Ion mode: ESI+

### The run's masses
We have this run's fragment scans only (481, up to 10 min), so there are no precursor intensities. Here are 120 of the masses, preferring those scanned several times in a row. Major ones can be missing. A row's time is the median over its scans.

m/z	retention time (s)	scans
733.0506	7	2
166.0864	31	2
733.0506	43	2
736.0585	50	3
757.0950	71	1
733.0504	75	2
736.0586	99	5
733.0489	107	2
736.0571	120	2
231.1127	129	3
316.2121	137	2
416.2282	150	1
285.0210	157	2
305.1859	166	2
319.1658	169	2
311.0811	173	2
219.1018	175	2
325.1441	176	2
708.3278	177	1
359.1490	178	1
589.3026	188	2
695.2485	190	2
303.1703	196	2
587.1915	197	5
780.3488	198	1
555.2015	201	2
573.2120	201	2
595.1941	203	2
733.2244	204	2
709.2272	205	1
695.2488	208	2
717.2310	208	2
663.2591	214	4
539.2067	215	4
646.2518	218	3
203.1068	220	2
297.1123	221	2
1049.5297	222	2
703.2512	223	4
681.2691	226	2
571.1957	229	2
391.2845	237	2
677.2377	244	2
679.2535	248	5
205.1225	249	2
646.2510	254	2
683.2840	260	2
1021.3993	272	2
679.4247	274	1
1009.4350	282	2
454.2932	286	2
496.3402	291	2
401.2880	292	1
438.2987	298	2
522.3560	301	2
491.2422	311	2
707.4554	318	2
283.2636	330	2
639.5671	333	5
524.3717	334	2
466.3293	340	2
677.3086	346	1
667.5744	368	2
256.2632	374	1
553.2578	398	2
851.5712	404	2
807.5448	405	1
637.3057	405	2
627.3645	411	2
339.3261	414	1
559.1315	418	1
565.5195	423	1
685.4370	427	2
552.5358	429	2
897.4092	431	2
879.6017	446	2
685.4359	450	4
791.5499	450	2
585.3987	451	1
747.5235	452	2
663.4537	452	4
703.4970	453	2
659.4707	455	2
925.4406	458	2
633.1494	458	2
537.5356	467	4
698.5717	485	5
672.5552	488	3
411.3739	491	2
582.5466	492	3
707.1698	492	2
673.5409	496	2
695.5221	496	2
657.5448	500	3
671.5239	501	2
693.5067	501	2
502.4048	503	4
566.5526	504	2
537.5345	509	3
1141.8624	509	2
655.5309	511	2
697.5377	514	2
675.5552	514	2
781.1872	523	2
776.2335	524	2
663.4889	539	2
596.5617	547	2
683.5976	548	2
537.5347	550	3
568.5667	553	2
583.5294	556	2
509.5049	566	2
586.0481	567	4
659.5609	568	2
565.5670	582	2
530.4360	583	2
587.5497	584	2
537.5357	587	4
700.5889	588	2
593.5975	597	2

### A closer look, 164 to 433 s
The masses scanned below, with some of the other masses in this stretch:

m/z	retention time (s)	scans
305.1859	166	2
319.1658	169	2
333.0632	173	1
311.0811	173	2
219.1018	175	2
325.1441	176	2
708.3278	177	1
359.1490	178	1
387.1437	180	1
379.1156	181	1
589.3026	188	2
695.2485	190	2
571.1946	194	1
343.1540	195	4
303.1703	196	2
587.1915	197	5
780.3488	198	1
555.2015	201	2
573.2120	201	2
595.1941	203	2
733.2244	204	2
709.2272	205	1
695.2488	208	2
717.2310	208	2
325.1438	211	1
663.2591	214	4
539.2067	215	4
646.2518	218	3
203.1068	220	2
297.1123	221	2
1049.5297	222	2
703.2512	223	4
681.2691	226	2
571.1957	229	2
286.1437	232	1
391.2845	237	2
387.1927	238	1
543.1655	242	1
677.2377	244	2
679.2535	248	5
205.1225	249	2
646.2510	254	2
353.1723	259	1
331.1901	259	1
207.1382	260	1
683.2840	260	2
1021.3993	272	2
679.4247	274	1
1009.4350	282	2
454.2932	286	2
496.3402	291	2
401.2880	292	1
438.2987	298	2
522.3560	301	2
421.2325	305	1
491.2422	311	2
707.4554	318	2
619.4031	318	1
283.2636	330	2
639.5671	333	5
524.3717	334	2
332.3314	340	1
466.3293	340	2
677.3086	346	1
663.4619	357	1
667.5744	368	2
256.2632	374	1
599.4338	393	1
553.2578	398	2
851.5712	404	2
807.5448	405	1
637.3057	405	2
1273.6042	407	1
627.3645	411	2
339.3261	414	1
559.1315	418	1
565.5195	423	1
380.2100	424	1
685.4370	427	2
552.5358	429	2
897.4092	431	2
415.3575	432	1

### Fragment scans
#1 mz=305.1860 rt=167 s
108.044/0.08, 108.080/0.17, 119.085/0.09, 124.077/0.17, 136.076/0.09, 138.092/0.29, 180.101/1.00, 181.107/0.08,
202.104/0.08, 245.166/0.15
The ion is C17H25N2O3+. This scan alone may not settle the call.

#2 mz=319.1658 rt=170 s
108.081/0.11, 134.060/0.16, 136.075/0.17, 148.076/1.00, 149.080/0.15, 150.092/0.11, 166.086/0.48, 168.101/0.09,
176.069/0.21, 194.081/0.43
C17H23N2O4+; most likely C17H22N2O4 as [M+H]+. No structure assigned. Confidence 0.85.
Peak assignments:
194.081 C10H12NO3+ loss of C7H11NO
168.101 C9H14NO2+ loss of C8H9NO2
166.086 C9H12NO2+ loss of C8H11NO2
150.092 C9H12NO+ loss of C8H11NO3
148.076 C9H10NO+ loss of C8H13NO3
136.075 C8H10NO+ loss of C9H13NO3
134.060 C8H8NO+ loss of C9H15NO3
108.081 C7H10N+

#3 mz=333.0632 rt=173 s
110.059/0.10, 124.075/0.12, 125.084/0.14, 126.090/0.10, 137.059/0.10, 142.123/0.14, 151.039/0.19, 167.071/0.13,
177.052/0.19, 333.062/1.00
[M+Na]+ of C12H14N4O4S; best candidate, uncertain: Sulfadoxine, COc1ncnc(NS(=O)(=O)c2ccc(N)cc2)c1OC. Confidence 0.58. Likely class: Benzene and substituted derivatives.
Possible structures for C12H14N4O4S [M+Na]+ (probability):
58% Sulfadoxine, COc1ncnc(NS(=O)(=O)c2ccc(N)cc2)c1OC
6% Sulfadimethoxine, COc1cc(NS(=O)(=O)c2ccc(N)cc2)nc(OC)n1
36% none of these
Peak assignments:
333.062 C12H14N4NaO4S+ (precursor)
177.052 C8H10NaO3+ loss of C4H4N4OS
167.071 C9H11O3+ loss of C3H3N4NaOS
151.039 C8H7O3+ loss of C4H7N4NaOS
137.059 C8H9O2+ loss of C4H5N4NaO2S
124.075 C7H10NO+
110.059 C6H8NO+

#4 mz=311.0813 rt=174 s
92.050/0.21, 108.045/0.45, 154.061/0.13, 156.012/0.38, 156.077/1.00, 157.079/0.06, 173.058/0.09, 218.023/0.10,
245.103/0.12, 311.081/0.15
Comes out with scan 3, and together they fit one molecule, C12H14N4O4S, as [M+Na]+ there and [M+H]+ here. Without that clue: [M+H]+ of C12H14N4O4S, probably Sulfadimethoxine, COc1cc(NS(=O)(=O)c2ccc(N)cc2)nc(OC)n1. Confidence 0.79. Likely class: Benzene and substituted derivatives.
Possible structures for C12H14N4O4S [M+H]+ (probability):
79% Sulfadimethoxine, COc1cc(NS(=O)(=O)c2ccc(N)cc2)nc(OC)n1
9% sulphamoprine, COc1cc(OC)nc(NS(=O)(=O)c2ccc(N)cc2)n1
5% Sulfadoxine, COc1ncnc(NS(=O)(=O)c2ccc(N)cc2)c1OC
7% none of these
Peak assignments:
311.081 C12H15N4O4S+ (precursor)
245.103 C12H13N4O2+ loss of H2O2S
218.023 C6H8N3O4S+ loss of C6H7N
156.077 C6H10N3O2+ loss of C6H5NO2S
156.012 C6H6NO2S+ loss of C6H9N3O2
154.061 C6H8N3O2+ loss of C6H7NO2S
108.045 C6H6NO+
92.050 C6H6N+

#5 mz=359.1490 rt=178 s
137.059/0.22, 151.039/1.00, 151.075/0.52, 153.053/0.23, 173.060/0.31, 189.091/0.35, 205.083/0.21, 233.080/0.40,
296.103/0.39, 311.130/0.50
C20H23O6+; most likely C20H22O6 as [M+H]+. No structure assigned. Confidence 0.74.
Possible structures for C20H22O6 [M+H]+ (probability):
18% COc1cc(C(=O)C2COC(c3ccc(O)c(OC)c3)C2C)ccc1O
18% pinoresinol, COc1cc(C2OCC3C(c4ccc(O)c(OC)c4)OCC23)ccc1O
64% none of these
Peak assignments:
296.103 C18H16O4+•
233.080 C13H13O4+ loss of C7H10O2
189.091 C12H13O2+ loss of C8H10O4
173.060 C11H9O2+ loss of C9H14O4
151.075 C9H11O2+
151.039 C8H7O3+

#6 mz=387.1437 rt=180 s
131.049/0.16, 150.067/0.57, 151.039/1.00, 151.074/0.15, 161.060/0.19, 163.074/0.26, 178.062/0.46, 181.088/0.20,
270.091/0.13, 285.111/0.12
Tentative composition C21H23O7+. Confidence 0.69.
Peak assignments:
178.062 C10H10O3+•
161.060 C10H9O2+
151.039 C8H7O3+
150.067 C9H10O2+•
131.049 C9H7O+

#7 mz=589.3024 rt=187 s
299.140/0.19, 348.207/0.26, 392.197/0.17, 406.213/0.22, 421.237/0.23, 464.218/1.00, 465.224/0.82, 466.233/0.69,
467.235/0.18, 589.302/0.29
C33H41N4O6+; most likely C33H40N4O6 as [M+H]+. No structure assigned. Confidence 0.87. Likely class: Tetrapyrroles and derivatives.
Possible structures for C33H40N4O6 [M+H]+ (probability):
13% CC=C1C(=CC2=NC(=Cc3[nH]c(CC4NC(=O)C(CC)=C4C)c(C)c3CCC(=O)O)C(CCC(=O)O)=C2C)NC(=O)C1C (in silico)
87% none of these
Peak assignments:
589.302 C33H41N4O6+ (precursor)
466.233 C26H32N3O5+ loss of C7H9NO
464.218 C26H30N3O5+ loss of C7H11NO
421.237 C27H33O4+ loss of C6H8N4O2
406.213 C24H28N3O3+ loss of C9H13NO3
392.197 C23H26N3O3+ loss of C10H15NO3
348.207 C22H26N3O+
299.140 C17H19N2O3+

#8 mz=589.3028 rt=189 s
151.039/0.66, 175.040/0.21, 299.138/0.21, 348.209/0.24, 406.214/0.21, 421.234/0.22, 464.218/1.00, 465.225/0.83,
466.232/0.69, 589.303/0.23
C33H41N4O6+; most likely C33H40N4O6 as [M+H]+. No structure assigned. Confidence 0.81.
Possible structures for C33H40N4O6 [M+H]+ (probability):
23% C=CC1=C(C)C(CC2=NC(=Cc3[nH]c(CC4NC(=O)C(C)=C4CC)c(C)c3CCC(=O)O)C(CCC(=O)O)=C2C)NC1=O
4% CCC1=C(C)C(C=c2[nH]c(=Cc3[nH]c(CC4NC(=O)C(C)=C4CC)c(C)c3CCC(=O)O)c(CCC(=O)O)c2C)=NC1=O
3% CCC1=C(C)C(=O)N=C1C=c1[nH]c(=Cc2[nH]c(CC3NC(=O)C(CC)=C3C)c(C)c2CCC(=O)O)c(CCC(=O)O)c1C
70% none of these
Peak assignments:
589.303 C33H41N4O6+ (precursor)
466.232 C26H32N3O5+ loss of C7H9NO
465.225 C26H31N3O5+•
464.218 C26H30N3O5+ loss of C7H11NO
421.234 C22H33N2O6+ loss of C11H8N2
348.209 C24H28O2+•
299.138 C17H19N2O3+
175.040 C10H7O3+
151.039 C8H7O3+

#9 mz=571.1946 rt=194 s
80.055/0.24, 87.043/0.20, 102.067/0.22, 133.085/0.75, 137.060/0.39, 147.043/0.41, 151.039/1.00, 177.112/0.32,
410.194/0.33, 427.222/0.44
Fragments with one fitting formula: 137.060 C8H9O2+. Formula: undetermined. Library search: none.

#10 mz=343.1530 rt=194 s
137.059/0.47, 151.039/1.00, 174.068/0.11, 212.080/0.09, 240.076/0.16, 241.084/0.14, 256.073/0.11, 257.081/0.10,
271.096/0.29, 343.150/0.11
Tentative composition C20H23O5+. This scan alone may not settle the call. Confidence 0.85.
Peak assignments:
271.096 C16H15O4+ loss of C4H8O
257.081 C15H13O4+ loss of C5H10O
256.073 C15H12O4+•
174.068 C11H10O2+•
151.039 C8H7O3+ loss of C12H16O2
137.059 C8H9O2+

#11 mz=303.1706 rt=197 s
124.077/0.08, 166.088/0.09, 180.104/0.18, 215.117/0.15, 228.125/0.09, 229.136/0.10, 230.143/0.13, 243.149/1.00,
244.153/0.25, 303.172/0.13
Tentatively CCC1=C(C)C(=O)NC1=Cc1[nH]c(C)c(CCC(=O)O)c1C or a related isomer (C17H22N2O3, [M+H]+). Confidence 0.51. Likely class: Tetrapyrroles and derivatives. This scan alone may not settle the call.
Possible structures for C17H22N2O3 [M+H]+ (probability):
26% CCC1=C(C)C(=O)NC1=Cc1[nH]c(C)c(CCC(=O)O)c1C
4% CCC1=C(CC)C(=Cc2[nH]cc(CCC(=O)O)c2C)NC1=O
4% CCC1=C(C)C(=O)NC1=Cc1cc(C)c(CCCC(=O)O)[nH]1
66% none of these
Peak assignments:
303.172 C17H23N2O3+ (precursor)
243.149 C15H19N2O+ loss of C2H4O2
215.117 C13H15N2O+ loss of C4H8O2
124.077 C7H10NO+ loss of C10H13NO2

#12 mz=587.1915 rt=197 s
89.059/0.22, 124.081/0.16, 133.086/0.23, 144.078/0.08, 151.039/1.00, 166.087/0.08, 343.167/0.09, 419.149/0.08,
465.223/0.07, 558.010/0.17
Fragments with one fitting formula: 133.086 C6H13O3+, 89.059 C4H9O2+. Commonly read as 133.086 (polyethylene glycol unit), 89.059 (polyethylene glycol unit), though other structures fit. Formula: undetermined. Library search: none.

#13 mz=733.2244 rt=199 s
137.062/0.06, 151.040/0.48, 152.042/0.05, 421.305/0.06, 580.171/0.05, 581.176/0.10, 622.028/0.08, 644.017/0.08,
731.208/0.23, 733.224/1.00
Tentative composition C40H38NaO12+. Another ion of the same compound would help confirm this.

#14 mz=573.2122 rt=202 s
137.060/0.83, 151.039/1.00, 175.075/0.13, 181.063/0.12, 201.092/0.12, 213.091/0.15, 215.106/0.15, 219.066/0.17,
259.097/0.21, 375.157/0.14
Tentative composition C33H33O9+. Confidence 0.75.
Peak assignments:
259.097 C15H15O4+
219.066 C12H11O4+
215.106 C14H15O2+
213.091 C14H13O2+
175.075 C11H11O2+
151.039 C8H7O3+
137.060 C8H9O2+

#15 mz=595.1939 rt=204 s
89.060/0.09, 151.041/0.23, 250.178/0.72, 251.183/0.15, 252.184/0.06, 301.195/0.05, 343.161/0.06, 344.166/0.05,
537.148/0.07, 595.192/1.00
Tentative composition C33H32NaO9+. Another ion of the same compound would help confirm this.

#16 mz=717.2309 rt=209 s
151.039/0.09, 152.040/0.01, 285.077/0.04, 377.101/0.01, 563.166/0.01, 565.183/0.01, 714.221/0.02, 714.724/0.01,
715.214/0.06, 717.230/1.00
The ion is C40H38NaO11+. Another ion of the same compound would help confirm this.

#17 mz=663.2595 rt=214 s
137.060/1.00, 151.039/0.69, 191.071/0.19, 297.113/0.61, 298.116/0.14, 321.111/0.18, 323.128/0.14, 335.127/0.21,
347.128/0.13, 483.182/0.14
Tentative composition C40H39O9+. Confidence 0.59.
Peak assignments:
483.182 C30H27O6+ loss of C10H12O3
347.128 C22H19O4+
335.127 C21H19O4+
323.128 C20H19O4+
321.111 C20H17O4+
297.113 C18H17O4+
191.071 C11H11O3+
151.039 C8H7O3+
137.060 C8H9O2+

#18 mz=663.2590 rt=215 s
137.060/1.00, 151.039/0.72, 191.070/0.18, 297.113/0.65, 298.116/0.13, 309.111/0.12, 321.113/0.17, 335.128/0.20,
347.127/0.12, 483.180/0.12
Tentative composition C40H39O9+. Confidence 0.59.
Peak assignments:
483.180 C30H27O6+ loss of C10H12O3
347.127 C22H19O4+
335.128 C21H19O4+
321.113 C20H17O4+
309.111 C19H17O4+
297.113 C18H17O4+
191.070 C11H11O3+
151.039 C8H7O3+
137.060 C8H9O2+

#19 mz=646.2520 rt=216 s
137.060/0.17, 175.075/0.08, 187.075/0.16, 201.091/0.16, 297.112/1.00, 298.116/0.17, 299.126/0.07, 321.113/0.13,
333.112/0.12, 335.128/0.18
Formula: undetermined. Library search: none.

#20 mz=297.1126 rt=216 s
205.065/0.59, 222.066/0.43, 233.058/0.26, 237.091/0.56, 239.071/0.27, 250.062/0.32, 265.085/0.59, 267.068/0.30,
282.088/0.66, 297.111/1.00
C18H17O4+; most likely C18H16O4 as [M+H]+. No structure assigned. Confidence 0.78.
Possible structures for C18H16O4 [M+H]+ (probability):
37% 5-(4-hydroxy-3-methoxyphenyl)-3-methoxynaphthalen-2-ol, COc1cc(-c2cccc3cc(O)c(OC)cc23)ccc1O
11% Dehydroxymethylailanthoidol, C=Cc1cc(OC)c2oc(-c3ccc(O)c(OC)c3)cc2c1
9% 8-(4-hydroxy-3-methoxyphenyl)-3-methoxynaphthalen-2-ol, COc1cc(-c2cccc3cc(OC)c(O)cc23)ccc1O
5% COc1ccc(C=Cc2cc(OC)c3ccoc3c2)cc1O
5% COc1ccc(C=Cc2cc(OC)c3occc3c2)cc1O
33% none of these
Peak assignments:
297.111 C18H17O4+ (precursor)
282.088 C17H14O4+•
265.085 C17H13O3+ loss of CH4O
250.062 C16H10O3+•
239.071 C15H11O3+ loss of C3H6O
237.091 C16H13O2+ loss of C2H4O2
205.065 C15H9O+ loss of C3H8O3

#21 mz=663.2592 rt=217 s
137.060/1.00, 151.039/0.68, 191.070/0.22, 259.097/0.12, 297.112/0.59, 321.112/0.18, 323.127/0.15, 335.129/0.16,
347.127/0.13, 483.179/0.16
Tentative composition C40H39O9+. Confidence 0.59.
Peak assignments:
483.179 C30H27O6+ loss of C10H12O3
347.127 C22H19O4+
335.129 C21H19O4+
323.127 C20H19O4+
321.112 C20H17O4+
297.112 C18H17O4+
259.097 C15H15O4+
191.070 C11H11O3+
151.039 C8H7O3+
137.060 C8H9O2+

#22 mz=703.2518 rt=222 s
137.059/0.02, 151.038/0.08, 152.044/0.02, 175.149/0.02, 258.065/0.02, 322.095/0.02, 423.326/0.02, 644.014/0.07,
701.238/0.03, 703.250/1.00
Tentative composition C40H40NaO10+. This scan alone may not settle the call.

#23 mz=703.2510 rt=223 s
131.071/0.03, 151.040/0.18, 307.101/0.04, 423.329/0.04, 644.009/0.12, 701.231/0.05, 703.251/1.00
Tentative composition C40H40NaO10+. This scan alone may not settle the call. Confidence 0.67.
Possible structures for C40H40O10 [M+Na]+ (probability):
27% Ramonanin B, (rel)-, C=C1C(c2ccc(O)c(OC)c2)OC(c2ccc(O)c(OC)c2)C12CCC1=C(C2)C(c2ccc(O)c(OC)c2)OC1c1ccc(O)c(OC)c1
3% C=C1C(c2ccc(O)c(OC)c2)OC(c2ccc(O)c(OC)c2)C12CCC1=C(C2)C(c2ccc(O)c(CO)c2)OC1c1ccc(O)c(CO)c1
70% none of these
Peak assignments:
703.251 C40H40NaO10+ (precursor)
307.101 C10H20NaO9+
151.040 C8H7O3+
131.071 C6H11O3+

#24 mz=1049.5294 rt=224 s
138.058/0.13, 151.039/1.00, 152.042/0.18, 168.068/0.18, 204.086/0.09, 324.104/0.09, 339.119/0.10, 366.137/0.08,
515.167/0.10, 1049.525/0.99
C52H82NaO20+; most likely C52H82O20 as [M+Na]+. No structure assigned. Another ion of the same compound would help confirm this. Confidence 0.89.
Peak assignments:
1049.525 C52H82NaO20+ (precursor)
151.039 C8H7O3+

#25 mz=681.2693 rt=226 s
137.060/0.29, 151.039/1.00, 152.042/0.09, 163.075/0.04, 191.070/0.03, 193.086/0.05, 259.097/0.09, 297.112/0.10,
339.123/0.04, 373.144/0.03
[M+H]+ of C40H40O10; best candidate, uncertain: Ramonanin B, (rel)-, C=C1C(c2ccc(O)c(OC)c2)OC(c2ccc(O)c(OC)c2)C12CCC1=C(C2)C(c2ccc(O)c(OC)c2)OC1c1ccc(O)c(OC)c1. Confidence 0.69.
Possible structures for C40H40O10 [M+H]+ (probability):
69% Ramonanin B, (rel)-, C=C1C(c2ccc(O)c(OC)c2)OC(c2ccc(O)c(OC)c2)C12CCC1=C(C2)C(c2ccc(O)c(OC)c2)OC1c1ccc(O)c(OC)c1
31% none of these
Peak assignments:
339.123 C20H19O5+
297.112 C18H17O4+
259.097 C15H15O4+
193.086 C11H13O3+
163.075 C10H11O2+
151.039 C8H7O3+
137.060 C8H9O2+

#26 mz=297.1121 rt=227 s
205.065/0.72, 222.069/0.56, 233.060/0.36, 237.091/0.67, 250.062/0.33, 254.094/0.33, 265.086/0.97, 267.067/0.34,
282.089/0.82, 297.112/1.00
C18H17O4+; most likely C18H16O4 as [M+H]+. No structure assigned. Confidence 0.77.
Possible structures for C18H16O4 [M+H]+ (probability):
37% 5-(4-hydroxy-3-methoxyphenyl)-3-methoxynaphthalen-2-ol, COc1cc(-c2cccc3cc(O)c(OC)cc23)ccc1O
11% Dehydroxymethylailanthoidol, C=Cc1cc(OC)c2oc(-c3ccc(O)c(OC)c3)cc2c1
9% 8-(4-hydroxy-3-methoxyphenyl)-3-methoxynaphthalen-2-ol, COc1cc(-c2cccc3cc(OC)c(O)cc23)ccc1O
5% COc1ccc(C=Cc2cc(OC)c3ccoc3c2)cc1O
5% COc1ccc(C=Cc2cc(OC)c3occc3c2)cc1O
33% none of these
Peak assignments:
297.112 C18H17O4+ (precursor)
282.089 C17H14O4+•
265.086 C17H13O3+ loss of CH4O
254.094 C16H14O3+•
250.062 C16H10O3+•
237.091 C16H13O2+ loss of C2H4O2
233.060 C16H9O2+
205.065 C15H9O+ loss of C3H8O3

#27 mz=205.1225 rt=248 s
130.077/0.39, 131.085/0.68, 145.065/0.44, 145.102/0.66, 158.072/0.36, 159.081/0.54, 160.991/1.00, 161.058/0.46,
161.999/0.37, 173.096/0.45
Tentative composition C13H17O2+. Confidence 0.89.
Peak assignments:
173.096 C12H13O+ loss of CH4O
159.081 C11H11O+ loss of C2H6O
158.072 C11H10O+•
145.102 C11H13+ loss of C2H4O2
145.065 C10H9O+ loss of C3H8O
131.085 C10H11+ loss of C3H6O2
130.077 C10H10+•

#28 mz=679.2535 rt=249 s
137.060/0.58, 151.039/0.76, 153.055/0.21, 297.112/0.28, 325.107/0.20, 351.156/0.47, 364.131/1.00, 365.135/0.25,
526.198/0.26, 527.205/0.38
Fragments with one fitting formula: 153.055 C8H9O3+. Ranked ion formulas (unconfirmed): C26H44N2NaO17+, score 0.10. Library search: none.

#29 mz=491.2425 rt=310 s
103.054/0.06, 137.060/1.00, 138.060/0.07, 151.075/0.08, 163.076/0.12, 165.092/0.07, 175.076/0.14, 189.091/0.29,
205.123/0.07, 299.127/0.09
Tentative composition C30H35O6+. Confidence 0.81.
Peak assignments:
299.127 C18H19O4+ loss of C12H16O2
205.123 C13H17O2+
189.091 C12H13O2+
175.076 C11H11O2+
163.076 C10H11O2+
151.075 C9H11O2+
137.060 C8H9O2+
103.054 C8H7+

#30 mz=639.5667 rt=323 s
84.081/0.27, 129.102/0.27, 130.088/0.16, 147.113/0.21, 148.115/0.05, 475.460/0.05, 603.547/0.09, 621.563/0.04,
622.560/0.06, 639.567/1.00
C38H75N2O5+; most likely C38H74N2O5 as [M+H]+. No structure assigned. Confidence 0.95.
Possible structures for C38H74N2O5 [M+H]+ (probability):
7% NCCCCC(NC(=O)CCCCCCCCCCCCCCCCCCCCCCCCCCCCCCC(=O)O)C(=O)O (in silico)
6% CCCCCCCCCCCCCCCC(=O)OC(CCCCCCCCCCCCC)CC(=O)NC(CCCCN)C(=O)O (in silico)
87% none of these
Peak assignments:
639.567 C38H75N2O5+ (precursor)
603.547 C38H71N2O3+ loss of 2 H2O
147.113 C6H15N2O2+
129.102 C6H13N2O+
84.081 C5H10N+

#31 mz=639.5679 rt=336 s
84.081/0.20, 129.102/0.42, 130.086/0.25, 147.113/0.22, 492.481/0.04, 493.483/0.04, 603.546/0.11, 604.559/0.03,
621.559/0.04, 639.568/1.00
C38H75N2O5+; most likely C38H74N2O5 as [M+H]+. No structure assigned. Confidence 0.95.
Possible structures for C38H74N2O5 [M+H]+ (probability):
7% NCCCCC(NC(=O)CCCCCCCCCCCCCCCCCCCCCCCCCCCCCCC(=O)O)C(=O)O (in silico)
6% CCCCCCCCCCCCCCCC(=O)OC(CCCCCCCCCCCCC)CC(=O)NC(CCCCN)C(=O)O (in silico)
87% none of these
Peak assignments:
639.568 C38H75N2O5+ (precursor)
621.559 C38H73N2O4+ loss of H2O
603.546 C38H71N2O3+ loss of 2 H2O
147.113 C6H15N2O2+
130.086 C6H12NO2+
129.102 C6H13N2O+
84.081 C5H10N+

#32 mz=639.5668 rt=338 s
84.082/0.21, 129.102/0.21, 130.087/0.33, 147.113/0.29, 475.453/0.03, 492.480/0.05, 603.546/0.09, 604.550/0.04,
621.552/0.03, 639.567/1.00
C38H75N2O5+; most likely C38H74N2O5 as [M+H]+. No structure assigned. Confidence 0.96.
Possible structures for C38H74N2O5 [M+H]+ (probability):
7% NCCCCC(NC(=O)CCCCCCCCCCCCCCCCCCCCCCCCCCCCCCC(=O)O)C(=O)O (in silico)
6% CCCCCCCCCCCCCCCC(=O)OC(CCCCCCCCCCCCC)CC(=O)NC(CCCCN)C(=O)O (in silico)
87% none of these
Peak assignments:
639.567 C38H75N2O5+ (precursor)
603.546 C38H71N2O3+ loss of 2 H2O
147.113 C6H15N2O2+
130.087 C6H12NO2+
129.102 C6H13N2O+
84.082 C5H10N+

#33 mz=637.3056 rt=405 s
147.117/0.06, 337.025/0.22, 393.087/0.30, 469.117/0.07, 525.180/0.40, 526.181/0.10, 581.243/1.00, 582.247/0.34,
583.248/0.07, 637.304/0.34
Tentative composition C33H51O8P2+. Confidence 0.58.
Possible structures for C33H50O8P2 [M+H]+ (probability):
47% CC(C)(C)c1ccc(OP2(=O)OCC3(CO2)COP(=O)(Oc2ccc(C(C)(C)C)cc2C(C)(C)C)OC3)c(C(C)(C)C)c1
53% none of these
Peak assignments:
637.304 C33H51O8P2+ (precursor)
581.243 C29H43O8P2+ loss of C4H8
525.180 C25H35O8P2+ loss of C8H16
469.117 C21H27O8P2+ loss of C12H24
393.087 C15H23O8P2+
147.117 C11H15+

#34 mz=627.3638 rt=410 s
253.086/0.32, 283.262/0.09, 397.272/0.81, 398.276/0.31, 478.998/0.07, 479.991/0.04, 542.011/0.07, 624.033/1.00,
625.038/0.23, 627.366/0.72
Tentative composition C38H52NaO6+.

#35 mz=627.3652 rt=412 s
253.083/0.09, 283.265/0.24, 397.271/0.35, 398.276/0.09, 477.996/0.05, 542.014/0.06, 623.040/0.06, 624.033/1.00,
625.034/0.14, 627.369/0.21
Tentative composition C38H52NaO6+. Another ion of the same compound would help confirm this. Some main peaks are unassigned, so the spectrum may be mixed.

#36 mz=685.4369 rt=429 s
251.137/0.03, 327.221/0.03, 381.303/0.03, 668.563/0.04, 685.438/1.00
Tentative composition C42H63NaO4P+. Another ion of the same compound would help confirm this.

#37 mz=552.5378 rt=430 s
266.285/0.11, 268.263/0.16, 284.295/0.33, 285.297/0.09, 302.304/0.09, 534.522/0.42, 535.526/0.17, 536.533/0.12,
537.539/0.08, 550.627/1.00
The ion is C35H70NO3+.

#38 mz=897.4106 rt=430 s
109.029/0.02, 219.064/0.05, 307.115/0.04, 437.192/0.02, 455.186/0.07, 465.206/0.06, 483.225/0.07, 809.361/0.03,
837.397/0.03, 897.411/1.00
C42H66NaO19+; most likely C42H66O19 as [M+Na]+. No structure assigned. Confidence 0.84. Likely class: Organooxygen compounds.
Possible structures for C42H66O19 [M+Na]+ (probability):
9% CC(=O)OC1C(OC(=O)C(C)C)C(COC(=O)C(C)C)OC1(COC(=O)C(C)C)OC1OC(COC(=O)C(C)C)C(OC(=O)C(C)C)C(OC(=O)C(C)C)C1OC(=O)C(C)C
9% CC(=O)OCC1OC(OC2OC(COC(=O)C(C)C)C(OC(=O)C(C)C)C(OC(=O)C(C)C)C2OC(=O)C(C)C)C(OC(=O)C(C)C)C(OC(=O)C(C)C)C1OC(=O)C(C)C
8% CC(=O)OC1C(COC(=O)C(C)C)OC(OC2OC(COC(=O)C(C)C)C(OC(=O)C(C)C)C(OC(=O)C(C)C)C2OC(=O)C(C)C)C(OC(=O)C(C)C)C1OC(=O)C(C)C
74% none of these
Peak assignments:
897.411 C42H66NaO19+ (precursor)
809.361 C40H57O17+
465.206 C31H29O4+
455.186 C29H27O5+
437.192 C24H30NaO6+
307.115 C14H20NaO6+
109.029 C6H5O2+

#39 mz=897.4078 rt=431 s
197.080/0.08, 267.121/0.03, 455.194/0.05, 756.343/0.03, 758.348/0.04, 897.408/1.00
C42H66NaO19+; most likely C42H66O19 as [M+Na]+. No structure assigned. Confidence 0.82. Likely class: Organooxygen compounds. This scan alone may not settle the call.
Possible structures for C42H66O19 [M+Na]+ (probability):
8% CC(=O)OC1C(OC(=O)C(C)C)C(COC(=O)C(C)C)OC1(COC(=O)C(C)C)OC1OC(COC(=O)C(C)C)C(OC(=O)C(C)C)C(OC(=O)C(C)C)C1OC(=O)C(C)C
7% CC(=O)OCC1OC(OC2OC(COC(=O)C(C)C)C(OC(=O)C(C)C)C(OC(=O)C(C)C)C2OC(=O)C(C)C)C(OC(=O)C(C)C)C(OC(=O)C(C)C)C1OC(=O)C(C)C
6% CC(=O)OC1C(COC(=O)C(C)C)OC(OC2OC(COC(=O)C(C)C)C(OC(=O)C(C)C)C(OC(=O)C(C)C)C2OC(=O)C(C)C)C(OC(=O)C(C)C)C1OC(=O)C(C)C
79% none of these
Peak assignments:
897.408 C42H66NaO19+ (precursor)
756.343 C33H56O19+•
267.121 C12H20NaO5+
197.080 C10H13O4+

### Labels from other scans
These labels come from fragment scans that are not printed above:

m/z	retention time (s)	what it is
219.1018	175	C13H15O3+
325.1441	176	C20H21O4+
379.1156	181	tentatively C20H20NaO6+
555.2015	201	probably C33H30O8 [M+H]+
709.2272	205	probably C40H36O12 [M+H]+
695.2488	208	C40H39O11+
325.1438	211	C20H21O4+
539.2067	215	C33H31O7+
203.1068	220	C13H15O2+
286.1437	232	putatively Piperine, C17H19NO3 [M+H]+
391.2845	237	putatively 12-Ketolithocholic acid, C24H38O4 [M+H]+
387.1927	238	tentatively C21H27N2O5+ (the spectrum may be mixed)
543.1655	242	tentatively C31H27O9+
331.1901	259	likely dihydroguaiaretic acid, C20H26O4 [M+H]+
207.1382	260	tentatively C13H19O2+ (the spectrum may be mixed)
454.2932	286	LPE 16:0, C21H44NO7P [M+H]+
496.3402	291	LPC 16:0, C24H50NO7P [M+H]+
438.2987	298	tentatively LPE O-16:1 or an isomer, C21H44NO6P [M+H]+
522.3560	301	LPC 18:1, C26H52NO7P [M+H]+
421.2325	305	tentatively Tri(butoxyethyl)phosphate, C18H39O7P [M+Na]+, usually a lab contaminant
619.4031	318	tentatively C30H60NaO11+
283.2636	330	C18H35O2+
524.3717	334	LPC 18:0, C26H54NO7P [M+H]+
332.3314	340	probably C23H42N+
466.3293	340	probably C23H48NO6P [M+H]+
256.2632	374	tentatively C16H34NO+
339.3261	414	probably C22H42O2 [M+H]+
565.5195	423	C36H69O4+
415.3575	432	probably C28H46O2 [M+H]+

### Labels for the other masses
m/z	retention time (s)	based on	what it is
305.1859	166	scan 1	probably C17H25N2O3+
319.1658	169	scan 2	probably C17H22N2O4 [M+H]+
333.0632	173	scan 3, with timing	tentatively Sulfadoxine, C12H14N4O4S [M+Na]+, often an added standard, though it may just be [M+Na]+ of the molecule that gives 311.0811 (likely Sulfadimethoxine), often an added standard
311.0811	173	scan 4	likely Sulfadimethoxine, C12H14N4O4S [M+H]+, often an added standard
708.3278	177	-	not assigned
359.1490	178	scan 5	probably C20H22O6 [M+H]+
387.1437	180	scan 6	tentatively C21H23O7+
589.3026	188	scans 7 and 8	probably C33H40N4O6 [M+H]+
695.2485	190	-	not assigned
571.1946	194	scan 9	not assigned
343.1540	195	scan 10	tentatively C20H23O5+
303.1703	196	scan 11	tentatively CCC1=C(C)C(=O)NC1=Cc1[nH]c(C)c(CCC(=O)O)c1C or an isomer, C17H22N2O3 [M+H]+
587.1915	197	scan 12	not assigned
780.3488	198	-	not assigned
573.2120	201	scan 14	tentatively C33H33O9+
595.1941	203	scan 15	tentatively C33H32NaO9+
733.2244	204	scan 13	tentatively C40H38NaO12+
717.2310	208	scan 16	probably C40H38NaO11+
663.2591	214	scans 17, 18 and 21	tentatively C40H39O9+
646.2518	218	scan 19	not assigned
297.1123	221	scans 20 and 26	probably C18H16O4 [M+H]+
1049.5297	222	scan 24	probably C52H82O20 [M+Na]+
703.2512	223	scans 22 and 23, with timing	probably [M+Na]+ of the molecule that gives 681.2691 (tentatively Ramonanin B, (rel)-)
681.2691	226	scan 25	tentatively Ramonanin B, (rel)-, C40H40O10 [M+H]+
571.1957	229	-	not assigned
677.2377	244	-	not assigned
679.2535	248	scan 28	not assigned
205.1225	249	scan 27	tentatively C13H17O2+
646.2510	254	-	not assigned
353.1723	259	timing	probably [M+Na]+ of the molecule that gives 331.1901 (likely dihydroguaiaretic acid)
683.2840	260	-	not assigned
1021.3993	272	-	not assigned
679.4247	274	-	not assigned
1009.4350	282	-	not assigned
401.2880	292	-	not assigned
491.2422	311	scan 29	tentatively C30H35O6+
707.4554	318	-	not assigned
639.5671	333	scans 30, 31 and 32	probably C38H74N2O5 [M+H]+
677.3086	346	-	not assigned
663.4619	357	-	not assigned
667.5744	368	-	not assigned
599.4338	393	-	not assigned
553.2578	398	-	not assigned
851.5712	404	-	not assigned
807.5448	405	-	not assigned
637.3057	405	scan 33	tentatively C33H51O8P2+
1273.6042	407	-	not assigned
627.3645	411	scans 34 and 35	tentatively C38H52NaO6+
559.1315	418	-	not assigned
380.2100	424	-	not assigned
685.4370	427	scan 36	tentatively C42H63NaO4P+
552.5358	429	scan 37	probably C35H70NO3+
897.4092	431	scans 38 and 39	probably C42H66O19 [M+Na]+

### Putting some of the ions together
- At 226 s, 2 masses probably come from one molecule, tentatively Ramonanin B, (rel)- (C40H40O10): 681.2691 [M+H]+ and 703.2512 [M+Na]+.
- At 259 s, 2 masses probably come from one molecule, likely dihydroguaiaretic acid (C20H26O4): 331.1901 [M+H]+ and 353.1723 [M+Na]+.